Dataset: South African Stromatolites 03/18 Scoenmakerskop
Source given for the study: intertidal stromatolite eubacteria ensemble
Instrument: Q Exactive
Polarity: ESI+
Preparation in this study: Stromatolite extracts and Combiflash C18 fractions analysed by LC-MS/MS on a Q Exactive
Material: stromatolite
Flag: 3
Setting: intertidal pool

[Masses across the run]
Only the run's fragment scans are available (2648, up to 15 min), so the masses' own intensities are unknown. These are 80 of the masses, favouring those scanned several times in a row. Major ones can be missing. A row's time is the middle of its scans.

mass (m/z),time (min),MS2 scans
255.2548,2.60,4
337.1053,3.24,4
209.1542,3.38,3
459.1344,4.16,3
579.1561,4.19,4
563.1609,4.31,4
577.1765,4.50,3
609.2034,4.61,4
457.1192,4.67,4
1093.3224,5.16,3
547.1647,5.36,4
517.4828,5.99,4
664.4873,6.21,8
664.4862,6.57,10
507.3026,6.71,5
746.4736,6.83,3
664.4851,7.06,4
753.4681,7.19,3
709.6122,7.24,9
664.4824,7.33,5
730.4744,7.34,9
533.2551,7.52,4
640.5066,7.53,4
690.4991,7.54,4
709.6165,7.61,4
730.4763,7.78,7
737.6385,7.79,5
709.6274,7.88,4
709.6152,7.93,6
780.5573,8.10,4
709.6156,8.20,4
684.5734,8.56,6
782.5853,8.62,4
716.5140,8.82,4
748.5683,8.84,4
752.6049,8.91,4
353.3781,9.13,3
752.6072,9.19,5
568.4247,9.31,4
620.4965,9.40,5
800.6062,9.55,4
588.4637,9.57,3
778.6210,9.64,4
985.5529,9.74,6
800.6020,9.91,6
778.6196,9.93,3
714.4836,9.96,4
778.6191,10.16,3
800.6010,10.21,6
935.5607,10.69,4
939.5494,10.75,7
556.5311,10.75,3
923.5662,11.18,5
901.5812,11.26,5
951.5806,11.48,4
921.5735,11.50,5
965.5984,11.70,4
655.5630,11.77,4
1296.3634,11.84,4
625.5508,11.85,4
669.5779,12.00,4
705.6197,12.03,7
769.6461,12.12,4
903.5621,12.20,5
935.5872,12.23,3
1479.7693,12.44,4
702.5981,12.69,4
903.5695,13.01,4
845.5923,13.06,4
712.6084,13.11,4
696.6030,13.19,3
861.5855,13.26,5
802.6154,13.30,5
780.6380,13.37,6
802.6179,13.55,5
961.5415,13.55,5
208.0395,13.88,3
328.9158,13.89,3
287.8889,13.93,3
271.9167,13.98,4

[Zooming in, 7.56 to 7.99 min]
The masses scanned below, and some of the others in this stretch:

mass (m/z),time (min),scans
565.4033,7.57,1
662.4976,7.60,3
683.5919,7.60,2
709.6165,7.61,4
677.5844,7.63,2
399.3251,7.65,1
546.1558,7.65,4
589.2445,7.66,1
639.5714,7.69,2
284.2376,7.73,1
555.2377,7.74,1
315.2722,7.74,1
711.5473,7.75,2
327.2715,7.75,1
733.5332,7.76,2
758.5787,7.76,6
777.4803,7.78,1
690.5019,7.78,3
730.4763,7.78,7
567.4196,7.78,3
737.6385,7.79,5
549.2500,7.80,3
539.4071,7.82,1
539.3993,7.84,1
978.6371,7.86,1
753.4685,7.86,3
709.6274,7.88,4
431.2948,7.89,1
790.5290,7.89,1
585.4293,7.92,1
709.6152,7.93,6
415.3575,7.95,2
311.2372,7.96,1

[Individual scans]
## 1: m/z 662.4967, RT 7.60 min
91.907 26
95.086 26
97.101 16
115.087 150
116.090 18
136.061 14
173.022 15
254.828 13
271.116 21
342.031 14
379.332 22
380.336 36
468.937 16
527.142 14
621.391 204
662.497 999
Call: Small ions: 115.087 C5H11N2O+, 97.101 C7H13+, 95.086 C7H11+.

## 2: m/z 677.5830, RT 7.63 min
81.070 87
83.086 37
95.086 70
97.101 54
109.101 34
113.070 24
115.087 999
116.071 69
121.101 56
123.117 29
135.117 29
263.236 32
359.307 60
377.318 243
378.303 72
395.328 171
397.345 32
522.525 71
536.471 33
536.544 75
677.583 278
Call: C41H77N2O5+; most likely C41H76N2O5 as [M+H]+. No structure assigned. (p = 0.90).
Peaks: 81.070 = C6H9+; 95.086 = C7H11+; 97.101 = C7H13+; 115.087 = C5H11N2O+; 116.071 = C5H10NO2+; 121.101 = C9H13+; 359.307 = C23H39N2O+; 377.318 = C23H41N2O2+; 378.303 = C23H40NO3+; 395.328 = C23H43N2O3+; 522.525 = C34H68NO2+; 536.544 = C35H70NO2+; 677.583 = C41H77N2O5+ (precursor)
Possible structures for C41H76N2O5 [M+H]+ (probability): CCCCCCCCC=CCCCCCCCC(=O)OC(C=CCCCCCCCC)CCCCCCC(=O)NC(CCCN)C(=O)O 0.06; CCCCCCCCC=CCCCCCCCC(=O)OC(CCCCCC=CCCCCCCCC)CC(=O)NC(CCCN)C(=O)O (in silico) 0.05; something else 0.89

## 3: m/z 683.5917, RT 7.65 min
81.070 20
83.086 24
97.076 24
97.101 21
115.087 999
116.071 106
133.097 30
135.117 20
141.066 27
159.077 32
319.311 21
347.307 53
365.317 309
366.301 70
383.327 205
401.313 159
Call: C40H79N2O6+; most likely C40H78N2O6 as [M+H]+. No structure assigned. (p = 0.99). Likely class: Carboxylic acids and derivatives.
Peaks: 115.087 = C5H11N2O+; 116.071 = C5H10NO2+; 347.307 = C22H39N2O+; 365.317 = C22H41N2O2+; 366.301 = C22H40NO3+; 383.327 = C22H43N2O3+

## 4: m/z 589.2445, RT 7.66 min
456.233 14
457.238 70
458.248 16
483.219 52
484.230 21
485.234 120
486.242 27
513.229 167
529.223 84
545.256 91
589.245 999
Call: Losses from the precursor: CO2 to 545.256, C2H4O2 to 529.223.

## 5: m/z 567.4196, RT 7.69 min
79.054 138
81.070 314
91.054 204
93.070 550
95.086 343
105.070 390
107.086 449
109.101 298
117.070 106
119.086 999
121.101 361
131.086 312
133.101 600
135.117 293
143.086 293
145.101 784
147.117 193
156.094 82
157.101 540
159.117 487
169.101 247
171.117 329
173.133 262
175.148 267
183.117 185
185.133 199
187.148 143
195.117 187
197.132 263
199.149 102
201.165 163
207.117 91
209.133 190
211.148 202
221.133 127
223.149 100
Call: Ion formula C40H55O2+; adduct and structure open. (p = 1.00).
Peaks: 79.054 = C6H7+; 81.070 = C6H9+; 91.054 = C7H7+; 93.070 = C7H9+; 95.086 = C7H11+; 105.070 = C8H9+; 107.086 = C8H11+; 109.101 = C8H13+; 117.070 = C9H9+; 119.086 = C9H11+; 121.101 = C9H13+; 131.086 = C10H11+; 133.101 = C10H13+; 135.117 = C10H15+; 143.086 = C11H11+; 145.101 = C11H13+; 147.117 = C11H15+; 157.101 = C12H13+; 159.117 = C12H15+; 169.101 = C13H13+; 171.117 = C13H15+; 173.133 = C13H17+; 175.148 = C13H19+; 183.117 = C14H15+; 185.133 = C14H17+; 187.148 = C14H19+; 195.117 = C15H15+; 197.132 = C15H17+; 199.149 = C15H19+; 201.165 = C15H21+; 207.117 = C16H15+; 209.133 = C16H17+; 211.148 = C16H19+; 221.133 = C17H17+; 223.149 = C17H19+

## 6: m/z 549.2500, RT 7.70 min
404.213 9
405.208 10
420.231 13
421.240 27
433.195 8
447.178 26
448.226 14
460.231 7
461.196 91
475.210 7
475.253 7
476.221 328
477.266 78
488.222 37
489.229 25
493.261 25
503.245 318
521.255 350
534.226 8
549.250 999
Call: C33H33N4O4+; most likely C33H32N4O4 as [M+H]+. No structure assigned. A better scan would help confirm this. (p = 0.84).
Peaks: 461.196 = C29H25N4O2+ (C4H8O2 lost); 476.221 = C32H30NO3+ (CH3N3O lost); 477.266 = C31H33N4O+ (C2O3 lost); 489.229 = C31H29N4O2+ (C2H4O2 lost); 493.261 = C31H33N4O2+ (C2O2 lost); 503.245 = C32H31N4O2+ (CH2O2 lost); 521.255 = C32H33N4O3+ (CO lost); 549.250 = C33H33N4O4+ (precursor)
Possible structures for C33H32N4O4 [M+H]+ (probability): C=Cc1c(C)c2cc3nc4c5c6nc(cc7[nH]c(cc1[nH]2)c(C)c7CC)C(C)=C6C(=O)OC5(O)C(=O)CCC4C3C 0.29; C=CC1=C(C)c2cc3[nH]c(c4c5[nH]c(cc6nc(cc1n2)C(C)=C6CC)c(C)c5C(=O)OC4=O)C(CCC=O)C3C (in silico) 0.03; something else 0.68

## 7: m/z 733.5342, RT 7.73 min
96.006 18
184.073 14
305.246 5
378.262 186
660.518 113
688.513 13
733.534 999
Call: Tentative formulas, best first: C40H74N2NaO8+ 0.09.

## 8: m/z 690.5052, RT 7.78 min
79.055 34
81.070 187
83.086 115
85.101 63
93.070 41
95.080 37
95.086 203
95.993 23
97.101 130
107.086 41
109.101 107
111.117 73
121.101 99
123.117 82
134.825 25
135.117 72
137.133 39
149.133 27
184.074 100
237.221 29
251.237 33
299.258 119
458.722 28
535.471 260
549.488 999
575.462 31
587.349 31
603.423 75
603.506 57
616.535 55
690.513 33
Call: Ion formula C37H73NO8P+; adduct and structure open. (p = 1.00). Likely class: Glycerophospholipids.
Peaks: 81.070 = C6H9+; 83.086 = C6H11+; 85.101 = C6H13+; 93.070 = C7H9+; 95.086 = C7H11+; 97.101 = C7H13+; 107.086 = C8H11+; 109.101 = C8H13+; 111.117 = C8H15+; 121.101 = C9H13+; 123.117 = C9H15+; 135.117 = C10H15+; 184.074 = C5H15NO4P+; 299.258 = C18H35O3+; 535.471 = C34H63O4+; 549.488 = C35H65O4+; 690.513 = C37H73NO8P+ (precursor)

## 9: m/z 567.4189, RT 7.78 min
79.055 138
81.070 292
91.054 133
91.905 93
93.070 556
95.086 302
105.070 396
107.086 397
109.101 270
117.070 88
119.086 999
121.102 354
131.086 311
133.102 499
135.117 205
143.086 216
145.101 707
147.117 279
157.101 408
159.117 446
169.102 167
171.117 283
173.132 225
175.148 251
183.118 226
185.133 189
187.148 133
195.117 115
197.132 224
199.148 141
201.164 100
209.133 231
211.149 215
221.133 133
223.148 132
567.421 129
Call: Ion formula C40H55O2+; adduct and structure open. (p = 1.00). Likely class: Prenol lipids.
Peaks: 79.055 = C6H7+; 81.070 = C6H9+; 91.054 = C7H7+; 93.070 = C7H9+; 95.086 = C7H11+; 105.070 = C8H9+; 107.086 = C8H11+; 109.101 = C8H13+; 117.070 = C9H9+; 119.086 = C9H11+; 121.102 = C9H13+; 131.086 = C10H11+; 133.102 = C10H13+; 135.117 = C10H15+; 143.086 = C11H11+; 145.101 = C11H13+; 147.117 = C11H15+; 157.101 = C12H13+; 159.117 = C12H15+; 169.102 = C13H13+; 171.117 = C13H15+; 173.132 = C13H17+; 175.148 = C13H19+; 183.118 = C14H15+; 185.133 = C14H17+; 187.148 = C14H19+; 195.117 = C15H15+; 197.132 = C15H17+; 199.148 = C15H19+; 201.164 = C15H21+; 209.133 = C16H17+; 211.149 = C16H19+; 221.133 = C17H17+; 223.148 = C17H19+; 567.421 = C40H55O2+ (precursor)

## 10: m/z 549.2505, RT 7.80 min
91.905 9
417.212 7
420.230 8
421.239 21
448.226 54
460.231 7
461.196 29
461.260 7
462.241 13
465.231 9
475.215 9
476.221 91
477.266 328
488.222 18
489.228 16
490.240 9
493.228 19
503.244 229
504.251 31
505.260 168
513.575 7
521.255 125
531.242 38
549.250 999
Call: Tentative composition C33H33N4O4+. (p = 0.58).
Peaks: 461.196 = C29H25N4O2+ (C4H8O2 lost); 476.221 = C32H30NO3+ (CH3N3O lost); 477.266 = C31H33N4O+ (C2O3 lost); 489.228 = C31H29N4O2+ (C2H4O2 lost); 503.244 = C32H31N4O2+ (CH2O2 lost); 505.260 = C32H33N4O2+ (CO2 lost); 521.255 = C32H33N4O3+ (CO lost); 531.242 = C33H31N4O3+ (H2O lost); 549.250 = C33H33N4O4+ (precursor)
Possible structures for C33H32N4O4 [M+H]+ (probability): C=Cc1c(C)c2cc3nc4c5c6[nH]c(cc7nc(cc1[nH]2)C(C)=C7CC)c(C)c6C(=O)OC5(O)C(=O)CCC4C3C 0.09; C=CC1=C(C)c2cc3[nH]c(c4c5[nH]c(cc6nc(cc1n2)C(C)=C6CC)c(C)c5C(=O)OC4=O)C(CCC=O)C3C (in silico) 0.05; something else 0.86

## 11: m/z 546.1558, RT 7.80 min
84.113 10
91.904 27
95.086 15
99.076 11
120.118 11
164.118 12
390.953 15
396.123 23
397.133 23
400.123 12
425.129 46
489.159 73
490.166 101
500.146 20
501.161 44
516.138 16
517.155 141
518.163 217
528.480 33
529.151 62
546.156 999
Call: Losses from the precursor: CO to 518.163. Small ions: 164.118 C9H14N3+, 95.086 C7H11+.

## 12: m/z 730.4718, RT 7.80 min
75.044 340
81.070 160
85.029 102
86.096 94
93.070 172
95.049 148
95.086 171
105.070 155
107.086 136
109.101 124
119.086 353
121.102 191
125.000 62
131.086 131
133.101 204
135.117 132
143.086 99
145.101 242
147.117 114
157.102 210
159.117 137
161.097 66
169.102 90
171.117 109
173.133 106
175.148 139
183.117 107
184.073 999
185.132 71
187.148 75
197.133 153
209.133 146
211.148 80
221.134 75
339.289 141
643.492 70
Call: Small ions: 173.133 C13H17+, 171.117 C13H15+, 169.102 C13H13+, 159.117 C12H15+, 157.102 C12H13+, 147.117 C11H15+, 145.101 C11H13+, 143.086 C11H11+, 135.117 C10H15+, 133.101 C10H13+, 131.086 C10H11+, 121.102 C9H13+, 119.086 C9H11+, 109.101 C8H13+, 107.086 C8H11+, 105.070 C8H9+, 95.086 C7H11+, 93.070 C7H9+, 86.096 C5H12N+, 85.029 C4H5O2+, 81.070 C6H9+, 75.044 C3H7O2+.

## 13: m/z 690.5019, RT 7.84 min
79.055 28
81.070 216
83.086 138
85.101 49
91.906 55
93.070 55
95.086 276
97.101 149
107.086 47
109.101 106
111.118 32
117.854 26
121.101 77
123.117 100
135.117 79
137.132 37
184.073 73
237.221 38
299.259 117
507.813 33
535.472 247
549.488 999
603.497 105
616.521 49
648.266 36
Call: Ion formula C37H73NO8P+; adduct and structure open. (p = 1.00).
Peaks: 81.070 = C6H9+; 83.086 = C6H11+; 85.101 = C6H13+; 93.070 = C7H9+; 95.086 = C7H11+; 97.101 = C7H13+; 107.086 = C8H11+; 109.101 = C8H13+; 121.101 = C9H13+; 123.117 = C9H15+; 135.117 = C10H15+; 184.073 = C5H15NO4P+; 299.259 = C18H35O3+; 535.472 = C34H63O4+; 549.488 = C35H65O4+

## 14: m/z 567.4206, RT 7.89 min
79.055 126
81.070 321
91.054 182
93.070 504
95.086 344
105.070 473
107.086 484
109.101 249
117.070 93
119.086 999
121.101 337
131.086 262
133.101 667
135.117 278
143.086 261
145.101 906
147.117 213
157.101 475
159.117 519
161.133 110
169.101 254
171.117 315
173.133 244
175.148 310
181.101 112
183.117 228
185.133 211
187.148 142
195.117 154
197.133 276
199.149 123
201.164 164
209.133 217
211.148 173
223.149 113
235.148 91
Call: Ion formula C40H55O2+; adduct and structure open. (p = 1.00).
Peaks: 79.055 = C6H7+; 81.070 = C6H9+; 91.054 = C7H7+; 93.070 = C7H9+; 95.086 = C7H11+; 105.070 = C8H9+; 107.086 = C8H11+; 109.101 = C8H13+; 117.070 = C9H9+; 119.086 = C9H11+; 121.101 = C9H13+; 131.086 = C10H11+; 133.101 = C10H13+; 135.117 = C10H15+; 143.086 = C11H11+; 145.101 = C11H13+; 147.117 = C11H15+; 157.101 = C12H13+; 159.117 = C12H15+; 161.133 = C12H17+; 169.101 = C13H13+; 171.117 = C13H15+; 173.133 = C13H17+; 175.148 = C13H19+; 181.101 = C14H13+; 183.117 = C14H15+; 185.133 = C14H17+; 187.148 = C14H19+; 195.117 = C15H15+; 197.133 = C15H17+; 199.149 = C15H19+; 201.164 = C15H21+; 209.133 = C16H17+; 211.148 = C16H19+; 223.149 = C17H19+; 235.148 = C18H19+

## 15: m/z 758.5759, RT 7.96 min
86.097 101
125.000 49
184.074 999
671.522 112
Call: [M+H]+ of PC 34:2, C42H80NO8P. (p = 0.99).
Peaks: 86.097 = C5H12N+; 125.000 = C2H6O4P+; 184.074 = C5H15NO4P+

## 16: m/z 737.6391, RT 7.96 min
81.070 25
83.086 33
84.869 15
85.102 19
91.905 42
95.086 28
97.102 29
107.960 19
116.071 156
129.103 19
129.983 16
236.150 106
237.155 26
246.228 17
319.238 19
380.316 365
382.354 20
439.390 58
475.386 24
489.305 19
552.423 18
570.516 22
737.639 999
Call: Small ions: 129.103 C6H13N2O+, 116.071 C5H10NO2+, 97.102 C7H13+, 95.086 C7H11+, 85.102 C6H13+, 83.086 C6H11+, 81.070 C6H9+.

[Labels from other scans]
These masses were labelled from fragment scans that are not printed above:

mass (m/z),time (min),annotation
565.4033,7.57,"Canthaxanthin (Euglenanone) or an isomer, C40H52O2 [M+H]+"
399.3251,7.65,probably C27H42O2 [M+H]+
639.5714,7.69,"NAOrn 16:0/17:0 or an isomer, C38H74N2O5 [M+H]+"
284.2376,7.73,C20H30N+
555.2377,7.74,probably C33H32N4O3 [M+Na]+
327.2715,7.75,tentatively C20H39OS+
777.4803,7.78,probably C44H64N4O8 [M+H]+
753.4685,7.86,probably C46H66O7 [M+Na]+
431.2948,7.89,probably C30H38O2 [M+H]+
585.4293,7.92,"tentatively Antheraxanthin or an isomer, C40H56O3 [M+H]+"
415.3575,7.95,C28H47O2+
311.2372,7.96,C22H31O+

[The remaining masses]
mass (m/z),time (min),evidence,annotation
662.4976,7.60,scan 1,unknown
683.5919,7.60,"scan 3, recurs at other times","probably C40H78N2O6 [M+H]+ (perhaps background, or a peak's tail)"
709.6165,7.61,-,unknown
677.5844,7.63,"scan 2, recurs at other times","probably C41H76N2O5 [M+H]+ (perhaps background, or a peak's tail)"
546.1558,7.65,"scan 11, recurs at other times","unknown (perhaps background, or a peak's tail)"
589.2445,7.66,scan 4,unknown
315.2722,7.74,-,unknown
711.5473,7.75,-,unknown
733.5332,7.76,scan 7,unknown
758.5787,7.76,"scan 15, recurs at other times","PC 34:2, C42H80NO8P [M+H]+ (perhaps background, or a peak's tail)"
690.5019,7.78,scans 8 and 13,C37H73NO8P+
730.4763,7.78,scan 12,unknown
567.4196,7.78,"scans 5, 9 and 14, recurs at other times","C40H55O2+ (perhaps background, or a peak's tail)"
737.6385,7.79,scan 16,unknown
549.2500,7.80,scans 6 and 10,probably C33H32N4O4 [M+H]+
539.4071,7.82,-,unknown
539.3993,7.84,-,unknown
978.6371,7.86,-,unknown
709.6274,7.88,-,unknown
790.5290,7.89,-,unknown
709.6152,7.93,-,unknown